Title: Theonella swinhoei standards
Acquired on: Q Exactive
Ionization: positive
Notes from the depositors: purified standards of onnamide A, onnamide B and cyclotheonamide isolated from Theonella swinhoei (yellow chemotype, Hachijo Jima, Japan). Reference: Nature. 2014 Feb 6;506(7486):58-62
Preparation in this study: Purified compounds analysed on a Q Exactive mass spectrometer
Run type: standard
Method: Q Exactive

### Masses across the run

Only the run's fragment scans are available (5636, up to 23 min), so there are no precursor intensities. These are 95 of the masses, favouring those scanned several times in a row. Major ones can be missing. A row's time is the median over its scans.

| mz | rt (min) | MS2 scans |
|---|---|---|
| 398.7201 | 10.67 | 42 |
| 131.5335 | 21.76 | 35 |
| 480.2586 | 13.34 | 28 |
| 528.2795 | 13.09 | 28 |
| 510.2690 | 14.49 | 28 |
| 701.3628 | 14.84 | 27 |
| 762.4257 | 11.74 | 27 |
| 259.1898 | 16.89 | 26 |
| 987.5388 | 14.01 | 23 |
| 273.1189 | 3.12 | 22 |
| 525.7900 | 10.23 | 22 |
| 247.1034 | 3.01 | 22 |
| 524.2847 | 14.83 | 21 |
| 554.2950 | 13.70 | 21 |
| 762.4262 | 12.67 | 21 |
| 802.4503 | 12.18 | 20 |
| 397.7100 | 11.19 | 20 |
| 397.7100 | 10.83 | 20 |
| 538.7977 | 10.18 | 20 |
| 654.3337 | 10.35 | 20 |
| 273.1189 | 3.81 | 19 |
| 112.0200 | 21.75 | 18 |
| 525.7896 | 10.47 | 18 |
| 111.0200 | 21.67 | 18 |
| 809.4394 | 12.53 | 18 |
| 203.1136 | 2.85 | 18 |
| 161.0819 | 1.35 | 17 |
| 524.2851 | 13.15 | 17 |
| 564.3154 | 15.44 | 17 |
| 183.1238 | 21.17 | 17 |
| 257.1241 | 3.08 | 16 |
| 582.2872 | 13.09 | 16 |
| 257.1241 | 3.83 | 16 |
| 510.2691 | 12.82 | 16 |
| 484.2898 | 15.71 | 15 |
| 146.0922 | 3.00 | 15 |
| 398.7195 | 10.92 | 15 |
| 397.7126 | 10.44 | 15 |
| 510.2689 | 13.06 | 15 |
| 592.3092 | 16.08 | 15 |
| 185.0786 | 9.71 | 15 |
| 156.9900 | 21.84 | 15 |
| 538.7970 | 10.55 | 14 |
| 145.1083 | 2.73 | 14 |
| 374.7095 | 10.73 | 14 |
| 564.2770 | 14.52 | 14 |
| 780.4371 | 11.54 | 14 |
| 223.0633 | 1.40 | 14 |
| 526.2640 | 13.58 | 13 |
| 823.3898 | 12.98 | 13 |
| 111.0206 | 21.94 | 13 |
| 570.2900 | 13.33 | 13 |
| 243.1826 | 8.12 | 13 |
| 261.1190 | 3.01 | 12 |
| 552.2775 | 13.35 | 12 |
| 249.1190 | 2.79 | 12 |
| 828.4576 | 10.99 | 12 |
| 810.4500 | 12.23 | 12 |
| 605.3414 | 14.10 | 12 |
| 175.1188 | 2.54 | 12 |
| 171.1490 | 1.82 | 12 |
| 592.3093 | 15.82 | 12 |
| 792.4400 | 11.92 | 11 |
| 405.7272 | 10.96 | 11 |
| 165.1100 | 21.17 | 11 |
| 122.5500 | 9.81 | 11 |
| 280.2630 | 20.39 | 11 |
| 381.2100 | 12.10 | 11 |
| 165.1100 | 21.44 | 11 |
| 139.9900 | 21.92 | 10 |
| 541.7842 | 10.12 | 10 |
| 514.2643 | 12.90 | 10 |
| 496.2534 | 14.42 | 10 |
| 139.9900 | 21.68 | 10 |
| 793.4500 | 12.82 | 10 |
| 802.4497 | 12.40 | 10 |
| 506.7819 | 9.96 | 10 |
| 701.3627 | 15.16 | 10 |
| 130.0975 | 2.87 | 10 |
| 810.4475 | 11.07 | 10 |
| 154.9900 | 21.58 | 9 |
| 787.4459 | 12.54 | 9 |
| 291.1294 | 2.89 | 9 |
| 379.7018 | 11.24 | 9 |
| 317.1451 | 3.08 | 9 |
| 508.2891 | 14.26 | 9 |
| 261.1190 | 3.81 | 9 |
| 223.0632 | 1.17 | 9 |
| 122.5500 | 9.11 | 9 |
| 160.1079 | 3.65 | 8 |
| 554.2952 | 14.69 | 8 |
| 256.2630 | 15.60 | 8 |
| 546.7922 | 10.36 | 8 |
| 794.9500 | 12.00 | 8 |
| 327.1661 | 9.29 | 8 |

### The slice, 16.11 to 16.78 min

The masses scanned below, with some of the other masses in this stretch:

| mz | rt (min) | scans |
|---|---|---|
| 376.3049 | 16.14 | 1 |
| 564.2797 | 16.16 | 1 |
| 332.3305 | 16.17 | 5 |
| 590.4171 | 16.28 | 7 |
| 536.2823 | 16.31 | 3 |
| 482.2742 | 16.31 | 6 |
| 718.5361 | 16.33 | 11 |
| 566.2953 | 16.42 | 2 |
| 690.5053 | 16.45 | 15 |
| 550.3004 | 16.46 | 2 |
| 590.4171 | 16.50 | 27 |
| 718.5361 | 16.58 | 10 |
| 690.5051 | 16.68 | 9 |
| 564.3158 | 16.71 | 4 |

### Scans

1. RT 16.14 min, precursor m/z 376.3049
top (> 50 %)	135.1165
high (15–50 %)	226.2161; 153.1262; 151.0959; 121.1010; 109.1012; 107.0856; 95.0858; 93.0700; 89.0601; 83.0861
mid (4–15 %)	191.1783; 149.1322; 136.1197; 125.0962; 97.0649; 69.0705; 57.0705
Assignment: Composition C20H42NO5+; not identified further.
Peaks:
57.0705 = C4H9+
69.0705 = C5H9+
83.0861 = C6H11+
93.0700 = C7H9+
95.0858 = C7H11+
97.0649 = C6H9O+
107.0856 = C8H11+
109.1012 = C8H13+
121.1010 = C9H13+
125.0962 = C8H13O+
135.1165 = C10H15+
149.1322 = C11H17+
151.0959 = C6H15O4+
226.2161 = C14H28NO+ (C6H14O4 lost)

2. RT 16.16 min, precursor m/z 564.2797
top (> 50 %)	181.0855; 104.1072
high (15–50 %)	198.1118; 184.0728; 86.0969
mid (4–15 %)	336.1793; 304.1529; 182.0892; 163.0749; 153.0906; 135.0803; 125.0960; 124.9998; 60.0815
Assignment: By mass alone: 104.1072 C5H14NO+, 86.0969 C5H12N+, 60.0815 C3H10N+. Often a marker: 104.1072 (choline); isomers are possible. Formula: undetermined. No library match.

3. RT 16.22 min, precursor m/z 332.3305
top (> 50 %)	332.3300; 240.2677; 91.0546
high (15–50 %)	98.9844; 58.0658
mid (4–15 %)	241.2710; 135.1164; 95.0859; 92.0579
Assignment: By mass alone: 135.1164 C10H15+, 91.0546 C7H7+, 58.0658 C3H8N+. Often a marker: 91.0546 (benzyl or tropylium); isomers are possible. Formula: undetermined. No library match.

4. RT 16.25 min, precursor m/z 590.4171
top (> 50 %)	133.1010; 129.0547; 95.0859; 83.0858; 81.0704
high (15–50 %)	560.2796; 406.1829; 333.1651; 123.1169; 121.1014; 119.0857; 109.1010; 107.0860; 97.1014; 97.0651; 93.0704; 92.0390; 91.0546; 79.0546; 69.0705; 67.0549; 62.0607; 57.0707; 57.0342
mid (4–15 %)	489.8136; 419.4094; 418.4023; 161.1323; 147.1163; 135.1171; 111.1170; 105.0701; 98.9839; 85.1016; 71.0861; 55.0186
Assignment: C31H61NO7P+; most likely C31H60NO7P as [M+H]+. No structure assigned.
Peaks:
55.0186 = C3H3O+
57.0342 = C3H5O+
57.0707 = C4H9+
62.0607 = C2H8NO+
67.0549 = C5H7+
69.0705 = C5H9+
71.0861 = C5H11+
79.0546 = C6H7+
81.0704 = C6H9+
83.0858 = C6H11+
85.1016 = C6H13+
91.0546 = C7H7+
93.0704 = C7H9+
95.0859 = C7H11+
97.0651 = C6H9O+
97.1014 = C7H13+
98.9839 = H4O4P+
105.0701 = C8H9+
107.0860 = C8H11+
109.1010 = C8H13+
111.1170 = C8H15+
119.0857 = C9H11+
121.1014 = C9H13+
123.1169 = C9H15+
129.0547 = C6H9O3+
133.1010 = C10H13+
135.1171 = C10H15+
147.1163 = C11H15+
161.1323 = C12H17+

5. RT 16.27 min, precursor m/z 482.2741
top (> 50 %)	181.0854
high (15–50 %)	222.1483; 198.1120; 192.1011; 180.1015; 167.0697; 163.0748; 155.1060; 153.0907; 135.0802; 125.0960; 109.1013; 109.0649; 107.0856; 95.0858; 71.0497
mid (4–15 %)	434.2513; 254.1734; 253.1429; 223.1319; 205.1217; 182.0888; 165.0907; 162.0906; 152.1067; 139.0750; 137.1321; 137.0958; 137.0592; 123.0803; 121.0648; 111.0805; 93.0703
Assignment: Composition C25H40NO8+; not identified further.
Peaks:
71.0497 = C4H7O+
93.0703 = C7H9+
95.0858 = C7H11+
107.0856 = C8H11+
109.0649 = C7H9O+
109.1013 = C8H13+
111.0805 = C7H11O+
121.0648 = C8H9O+
123.0803 = C8H11O+
125.0960 = C8H13O+
135.0802 = C9H11O+
137.0592 = C8H9O2+
137.0958 = C9H13O+
137.1321 = C10H17+
139.0750 = C8H11O2+
152.1067 = C9H14NO+
153.0907 = C9H13O2+
163.0748 = C10H11O2+
165.0907 = C10H13O2+
180.1015 = C10H14NO2+
181.0854 = C10H13O3+
198.1120 = C10H16NO3+

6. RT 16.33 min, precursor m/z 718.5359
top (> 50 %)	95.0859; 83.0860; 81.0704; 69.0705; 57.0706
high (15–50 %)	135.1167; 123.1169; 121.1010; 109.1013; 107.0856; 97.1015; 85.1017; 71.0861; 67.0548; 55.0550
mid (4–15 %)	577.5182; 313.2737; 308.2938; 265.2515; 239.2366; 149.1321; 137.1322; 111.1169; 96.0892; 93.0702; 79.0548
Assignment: Composition C39H77NO8P+; not identified further.
Peaks:
55.0550 = C4H7+
57.0706 = C4H9+
67.0548 = C5H7+
69.0705 = C5H9+
71.0861 = C5H11+
79.0548 = C6H7+
81.0704 = C6H9+
83.0860 = C6H11+
85.1017 = C6H13+
93.0702 = C7H9+
95.0859 = C7H11+
97.1015 = C7H13+
107.0856 = C8H11+
109.1013 = C8H13+
111.1169 = C8H15+
121.1010 = C9H13+
123.1169 = C9H15+
135.1167 = C10H15+
137.1322 = C10H17+
149.1321 = C11H17+
239.2366 = C16H31O+
313.2737 = C19H37O3+
577.5182 = C37H69O4+ (C2H8NO4P lost)

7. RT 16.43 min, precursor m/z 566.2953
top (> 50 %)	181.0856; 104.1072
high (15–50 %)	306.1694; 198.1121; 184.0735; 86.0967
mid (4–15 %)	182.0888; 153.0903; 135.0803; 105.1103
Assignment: By mass alone: 104.1072 C5H14NO+, 86.0967 C5H12N+. Often a marker: 104.1072 (choline); isomers are possible. Formula: undetermined. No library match.

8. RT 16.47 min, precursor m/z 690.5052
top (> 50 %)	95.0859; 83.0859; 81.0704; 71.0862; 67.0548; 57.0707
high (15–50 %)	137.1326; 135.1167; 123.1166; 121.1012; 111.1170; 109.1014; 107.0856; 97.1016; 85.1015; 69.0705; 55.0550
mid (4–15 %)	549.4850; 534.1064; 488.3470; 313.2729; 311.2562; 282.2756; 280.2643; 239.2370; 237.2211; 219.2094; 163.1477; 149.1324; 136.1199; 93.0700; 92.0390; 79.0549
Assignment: Composition C37H73NO8P+; not identified further. Class: Glycerophospholipids.
Peaks:
55.0550 = C4H7+
57.0707 = C4H9+
67.0548 = C5H7+
69.0705 = C5H9+
71.0862 = C5H11+
79.0549 = C6H7+
81.0704 = C6H9+
83.0859 = C6H11+
85.1015 = C6H13+
93.0700 = C7H9+
95.0859 = C7H11+
97.1016 = C7H13+
107.0856 = C8H11+
109.1014 = C8H13+
111.1170 = C8H15+
121.1012 = C9H13+
123.1166 = C9H15+
135.1167 = C10H15+
137.1326 = C10H17+
149.1324 = C11H17+
163.1477 = C12H19+
237.2211 = C16H29O+
239.2370 = C16H31O+
280.2643 = C18H34NO+

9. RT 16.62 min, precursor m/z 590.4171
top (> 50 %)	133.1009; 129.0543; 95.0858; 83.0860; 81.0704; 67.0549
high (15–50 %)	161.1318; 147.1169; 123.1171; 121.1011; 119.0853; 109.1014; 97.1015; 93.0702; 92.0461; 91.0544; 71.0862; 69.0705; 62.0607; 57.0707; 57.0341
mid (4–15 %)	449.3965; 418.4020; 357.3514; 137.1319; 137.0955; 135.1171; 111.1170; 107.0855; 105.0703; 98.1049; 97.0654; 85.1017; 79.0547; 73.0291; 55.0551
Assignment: C31H61NO7P+; most likely C31H60NO7P as [M+H]+. No structure assigned.
Peaks:
55.0551 = C4H7+
57.0341 = C3H5O+
57.0707 = C4H9+
62.0607 = C2H8NO+
67.0549 = C5H7+
69.0705 = C5H9+
71.0862 = C5H11+
73.0291 = C3H5O2+
79.0547 = C6H7+
81.0704 = C6H9+
83.0860 = C6H11+
85.1017 = C6H13+
91.0544 = C7H7+
93.0702 = C7H9+
95.0858 = C7H11+
97.0654 = C6H9O+
97.1015 = C7H13+
105.0703 = C8H9+
107.0855 = C8H11+
109.1014 = C8H13+
111.1170 = C8H15+
119.0853 = C9H11+
121.1011 = C9H13+
123.1171 = C9H15+
129.0543 = C6H9O3+
133.1009 = C10H13+
135.1171 = C10H15+
137.0955 = C9H13O+
137.1319 = C10H17+
147.1169 = C11H15+
357.3514 = C26H45+

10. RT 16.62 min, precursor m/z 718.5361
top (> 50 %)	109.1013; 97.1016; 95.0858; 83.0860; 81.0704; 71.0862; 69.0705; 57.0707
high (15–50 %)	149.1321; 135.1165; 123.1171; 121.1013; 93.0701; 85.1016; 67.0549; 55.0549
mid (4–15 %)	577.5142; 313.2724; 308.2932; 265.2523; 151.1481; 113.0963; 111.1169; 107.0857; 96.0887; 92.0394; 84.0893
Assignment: Composition C39H77NO8P+; not identified further. Class: Glycerophospholipids.
Peaks:
55.0549 = C4H7+
57.0707 = C4H9+
67.0549 = C5H7+
69.0705 = C5H9+
71.0862 = C5H11+
81.0704 = C6H9+
83.0860 = C6H11+
85.1016 = C6H13+
93.0701 = C7H9+
95.0858 = C7H11+
97.1016 = C7H13+
107.0857 = C8H11+
109.1013 = C8H13+
111.1169 = C8H15+
113.0963 = C7H13O+
121.1013 = C9H13+
123.1171 = C9H15+
135.1165 = C10H15+
149.1321 = C11H17+
151.1481 = C11H19+
265.2523 = C18H33O+

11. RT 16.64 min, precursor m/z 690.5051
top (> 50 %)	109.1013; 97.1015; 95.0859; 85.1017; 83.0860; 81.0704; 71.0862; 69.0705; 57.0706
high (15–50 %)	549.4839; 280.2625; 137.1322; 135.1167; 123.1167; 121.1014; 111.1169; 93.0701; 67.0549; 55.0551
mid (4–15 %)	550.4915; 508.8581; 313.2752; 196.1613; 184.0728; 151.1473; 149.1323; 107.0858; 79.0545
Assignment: Composition C37H73NO8P+; not identified further. Class: Glycerophospholipids.
Peaks:
55.0551 = C4H7+
57.0706 = C4H9+
67.0549 = C5H7+
69.0705 = C5H9+
71.0862 = C5H11+
79.0545 = C6H7+
81.0704 = C6H9+
83.0860 = C6H11+
85.1017 = C6H13+
93.0701 = C7H9+
95.0859 = C7H11+
97.1015 = C7H13+
107.0858 = C8H11+
109.1013 = C8H13+
111.1169 = C8H15+
121.1014 = C9H13+
123.1167 = C9H15+
135.1167 = C10H15+
137.1322 = C10H17+
149.1323 = C11H17+
313.2752 = C19H37O3+

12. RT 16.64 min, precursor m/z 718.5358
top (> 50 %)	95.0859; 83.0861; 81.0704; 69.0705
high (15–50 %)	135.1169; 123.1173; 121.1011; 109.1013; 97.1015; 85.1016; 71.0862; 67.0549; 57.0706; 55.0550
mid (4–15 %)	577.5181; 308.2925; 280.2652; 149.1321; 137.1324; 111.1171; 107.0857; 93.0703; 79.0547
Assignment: Composition C39H77NO8P+; not identified further. Class: Glycerophospholipids.
Peaks:
55.0550 = C4H7+
57.0706 = C4H9+
67.0549 = C5H7+
69.0705 = C5H9+
71.0862 = C5H11+
79.0547 = C6H7+
81.0704 = C6H9+
83.0861 = C6H11+
85.1016 = C6H13+
93.0703 = C7H9+
95.0859 = C7H11+
97.1015 = C7H13+
107.0857 = C8H11+
109.1013 = C8H13+
111.1171 = C8H15+
121.1011 = C9H13+
123.1173 = C9H15+
135.1169 = C10H15+
137.1324 = C10H17+
149.1321 = C11H17+
280.2652 = C18H34NO+
577.5181 = C37H69O4+ (C2H8NO4P lost)

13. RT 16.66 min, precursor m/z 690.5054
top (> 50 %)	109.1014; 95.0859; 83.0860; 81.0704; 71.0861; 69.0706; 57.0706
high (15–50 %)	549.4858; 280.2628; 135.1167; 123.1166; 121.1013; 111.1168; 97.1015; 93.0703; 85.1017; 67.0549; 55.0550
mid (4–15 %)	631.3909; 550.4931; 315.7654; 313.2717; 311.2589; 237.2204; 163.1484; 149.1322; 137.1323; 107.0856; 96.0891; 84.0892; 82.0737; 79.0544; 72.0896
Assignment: Composition C37H73NO8P+; not identified further. Class: Glycerophospholipids.
Peaks:
55.0550 = C4H7+
57.0706 = C4H9+
67.0549 = C5H7+
69.0706 = C5H9+
71.0861 = C5H11+
79.0544 = C6H7+
81.0704 = C6H9+
83.0860 = C6H11+
85.1017 = C6H13+
93.0703 = C7H9+
95.0859 = C7H11+
97.1015 = C7H13+
107.0856 = C8H11+
109.1014 = C8H13+
111.1168 = C8H15+
121.1013 = C9H13+
123.1166 = C9H15+
135.1167 = C10H15+
137.1323 = C10H17+
149.1322 = C11H17+
163.1484 = C12H19+
311.2589 = C19H35O3+

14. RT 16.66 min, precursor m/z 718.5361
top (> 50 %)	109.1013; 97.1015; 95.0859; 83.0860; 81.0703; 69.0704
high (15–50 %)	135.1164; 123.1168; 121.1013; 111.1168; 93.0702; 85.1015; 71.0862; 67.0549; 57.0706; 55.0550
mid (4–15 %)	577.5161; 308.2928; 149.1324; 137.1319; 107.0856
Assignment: Composition C39H77NO8P+; not identified further. Class: Glycerophospholipids.
Peaks:
55.0550 = C4H7+
57.0706 = C4H9+
67.0549 = C5H7+
69.0704 = C5H9+
71.0862 = C5H11+
81.0703 = C6H9+
83.0860 = C6H11+
85.1015 = C6H13+
93.0702 = C7H9+
95.0859 = C7H11+
97.1015 = C7H13+
107.0856 = C8H11+
109.1013 = C8H13+
111.1168 = C8H15+
121.1013 = C9H13+
123.1168 = C9H15+
135.1164 = C10H15+
137.1319 = C10H17+
149.1324 = C11H17+

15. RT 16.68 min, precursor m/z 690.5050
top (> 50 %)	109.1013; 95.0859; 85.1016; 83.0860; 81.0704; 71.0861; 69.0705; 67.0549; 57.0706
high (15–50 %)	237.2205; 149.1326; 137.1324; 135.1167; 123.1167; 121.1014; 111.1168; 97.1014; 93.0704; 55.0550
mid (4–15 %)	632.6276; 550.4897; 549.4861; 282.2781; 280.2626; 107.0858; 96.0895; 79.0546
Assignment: Composition C37H73NO8P+; not identified further. Class: Glycerophospholipids.
Peaks:
55.0550 = C4H7+
57.0706 = C4H9+
67.0549 = C5H7+
69.0705 = C5H9+
71.0861 = C5H11+
79.0546 = C6H7+
81.0704 = C6H9+
83.0860 = C6H11+
85.1016 = C6H13+
93.0704 = C7H9+
95.0859 = C7H11+
97.1014 = C7H13+
107.0858 = C8H11+
109.1013 = C8H13+
111.1168 = C8H15+
121.1014 = C9H13+
123.1167 = C9H15+
135.1167 = C10H15+
137.1324 = C10H17+
149.1326 = C11H17+

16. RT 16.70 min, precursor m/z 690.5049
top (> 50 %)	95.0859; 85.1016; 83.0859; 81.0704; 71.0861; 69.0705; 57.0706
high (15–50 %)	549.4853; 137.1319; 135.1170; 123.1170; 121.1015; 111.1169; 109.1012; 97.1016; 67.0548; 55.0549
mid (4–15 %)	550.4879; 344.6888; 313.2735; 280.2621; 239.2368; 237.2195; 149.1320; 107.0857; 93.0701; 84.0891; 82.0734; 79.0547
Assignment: Composition C37H73NO8P+; not identified further. Class: Glycerophospholipids.
Peaks:
55.0549 = C4H7+
57.0706 = C4H9+
67.0548 = C5H7+
69.0705 = C5H9+
71.0861 = C5H11+
79.0547 = C6H7+
81.0704 = C6H9+
83.0859 = C6H11+
85.1016 = C6H13+
93.0701 = C7H9+
95.0859 = C7H11+
97.1016 = C7H13+
107.0857 = C8H11+
109.1012 = C8H13+
111.1169 = C8H15+
121.1015 = C9H13+
123.1170 = C9H15+
135.1170 = C10H15+
137.1319 = C10H17+
149.1320 = C11H17+
239.2368 = C16H31O+
313.2735 = C19H37O3+

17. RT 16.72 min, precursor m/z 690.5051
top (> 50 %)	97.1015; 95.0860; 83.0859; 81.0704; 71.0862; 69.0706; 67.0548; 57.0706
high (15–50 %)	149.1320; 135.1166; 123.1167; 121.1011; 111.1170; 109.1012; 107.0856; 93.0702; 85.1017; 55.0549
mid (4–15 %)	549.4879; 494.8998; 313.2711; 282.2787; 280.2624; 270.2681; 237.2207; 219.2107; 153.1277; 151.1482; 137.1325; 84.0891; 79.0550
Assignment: Composition C37H73NO8P+; not identified further.
Peaks:
55.0549 = C4H7+
57.0706 = C4H9+
67.0548 = C5H7+
69.0706 = C5H9+
71.0862 = C5H11+
79.0550 = C6H7+
81.0704 = C6H9+
83.0859 = C6H11+
85.1017 = C6H13+
93.0702 = C7H9+
95.0860 = C7H11+
97.1015 = C7H13+
107.0856 = C8H11+
109.1012 = C8H13+
111.1170 = C8H15+
121.1011 = C9H13+
123.1167 = C9H15+
135.1166 = C10H15+
137.1325 = C10H17+
149.1320 = C11H17+
151.1482 = C11H19+
153.1277 = C10H17O+
219.2107 = C16H27+
282.2787 = C18H36NO+
549.4879 = C35H65O4+ (C2H8NO4P lost)

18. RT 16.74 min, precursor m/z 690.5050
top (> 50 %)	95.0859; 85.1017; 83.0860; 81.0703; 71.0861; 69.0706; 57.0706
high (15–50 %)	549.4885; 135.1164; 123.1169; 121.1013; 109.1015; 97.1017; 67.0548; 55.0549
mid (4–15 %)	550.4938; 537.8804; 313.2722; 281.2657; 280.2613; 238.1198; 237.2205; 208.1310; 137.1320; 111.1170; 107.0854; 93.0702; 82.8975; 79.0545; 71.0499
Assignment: Composition C37H73NO8P+; not identified further. Class: Glycerophospholipids.
Peaks:
55.0549 = C4H7+
57.0706 = C4H9+
67.0548 = C5H7+
69.0706 = C5H9+
71.0499 = C4H7O+
71.0861 = C5H11+
79.0545 = C6H7+
81.0703 = C6H9+
83.0860 = C6H11+
85.1017 = C6H13+
93.0702 = C7H9+
95.0859 = C7H11+
97.1017 = C7H13+
107.0854 = C8H11+
109.1015 = C8H13+
111.1170 = C8H15+
121.1013 = C9H13+
123.1169 = C9H15+
135.1164 = C10H15+
137.1320 = C10H17+
549.4885 = C35H65O4+ (C2H8NO4P lost)

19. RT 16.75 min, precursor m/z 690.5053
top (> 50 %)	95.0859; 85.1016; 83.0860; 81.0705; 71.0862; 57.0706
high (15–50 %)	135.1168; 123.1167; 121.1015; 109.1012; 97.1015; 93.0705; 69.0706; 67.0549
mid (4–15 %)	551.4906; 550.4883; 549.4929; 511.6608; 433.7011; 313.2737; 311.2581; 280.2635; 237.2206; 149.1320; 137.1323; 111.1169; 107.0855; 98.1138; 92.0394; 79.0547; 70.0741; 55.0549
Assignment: Composition C37H73NO8P+; not identified further.
Peaks:
55.0549 = C4H7+
57.0706 = C4H9+
67.0549 = C5H7+
69.0706 = C5H9+
71.0862 = C5H11+
79.0547 = C6H7+
81.0705 = C6H9+
83.0860 = C6H11+
85.1016 = C6H13+
93.0705 = C7H9+
95.0859 = C7H11+
97.1015 = C7H13+
107.0855 = C8H11+
109.1012 = C8H13+
111.1169 = C8H15+
121.1015 = C9H13+
123.1167 = C9H15+
135.1168 = C10H15+
137.1323 = C10H17+
149.1320 = C11H17+
280.2635 = C18H34NO+
311.2581 = C19H35O3+
313.2737 = C19H37O3+

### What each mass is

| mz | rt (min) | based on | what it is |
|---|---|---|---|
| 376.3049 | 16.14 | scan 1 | C20H42NO5+ |
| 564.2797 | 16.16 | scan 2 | unassigned |
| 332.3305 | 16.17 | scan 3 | unassigned |
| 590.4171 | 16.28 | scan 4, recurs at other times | probably C31H60NO7P [M+H]+ (perhaps background, or a peak's tail) |
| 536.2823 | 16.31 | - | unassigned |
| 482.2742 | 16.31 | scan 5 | C25H40NO8+ |
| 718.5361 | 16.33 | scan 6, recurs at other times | C39H77NO8P+ (perhaps background, or a peak's tail) |
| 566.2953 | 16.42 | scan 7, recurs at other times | unassigned (perhaps background, or a peak's tail) |
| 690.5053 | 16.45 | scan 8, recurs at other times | C37H73NO8P+ (perhaps background, or a peak's tail) |
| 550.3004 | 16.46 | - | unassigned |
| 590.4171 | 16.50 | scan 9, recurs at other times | probably C31H60NO7P [M+H]+ (perhaps background, or a peak's tail) |
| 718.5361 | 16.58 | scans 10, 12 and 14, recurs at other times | C39H77NO8P+ (perhaps background, or a peak's tail) |
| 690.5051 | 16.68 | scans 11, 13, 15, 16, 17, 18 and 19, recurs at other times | C37H73NO8P+ (perhaps background, or a peak's tail) |
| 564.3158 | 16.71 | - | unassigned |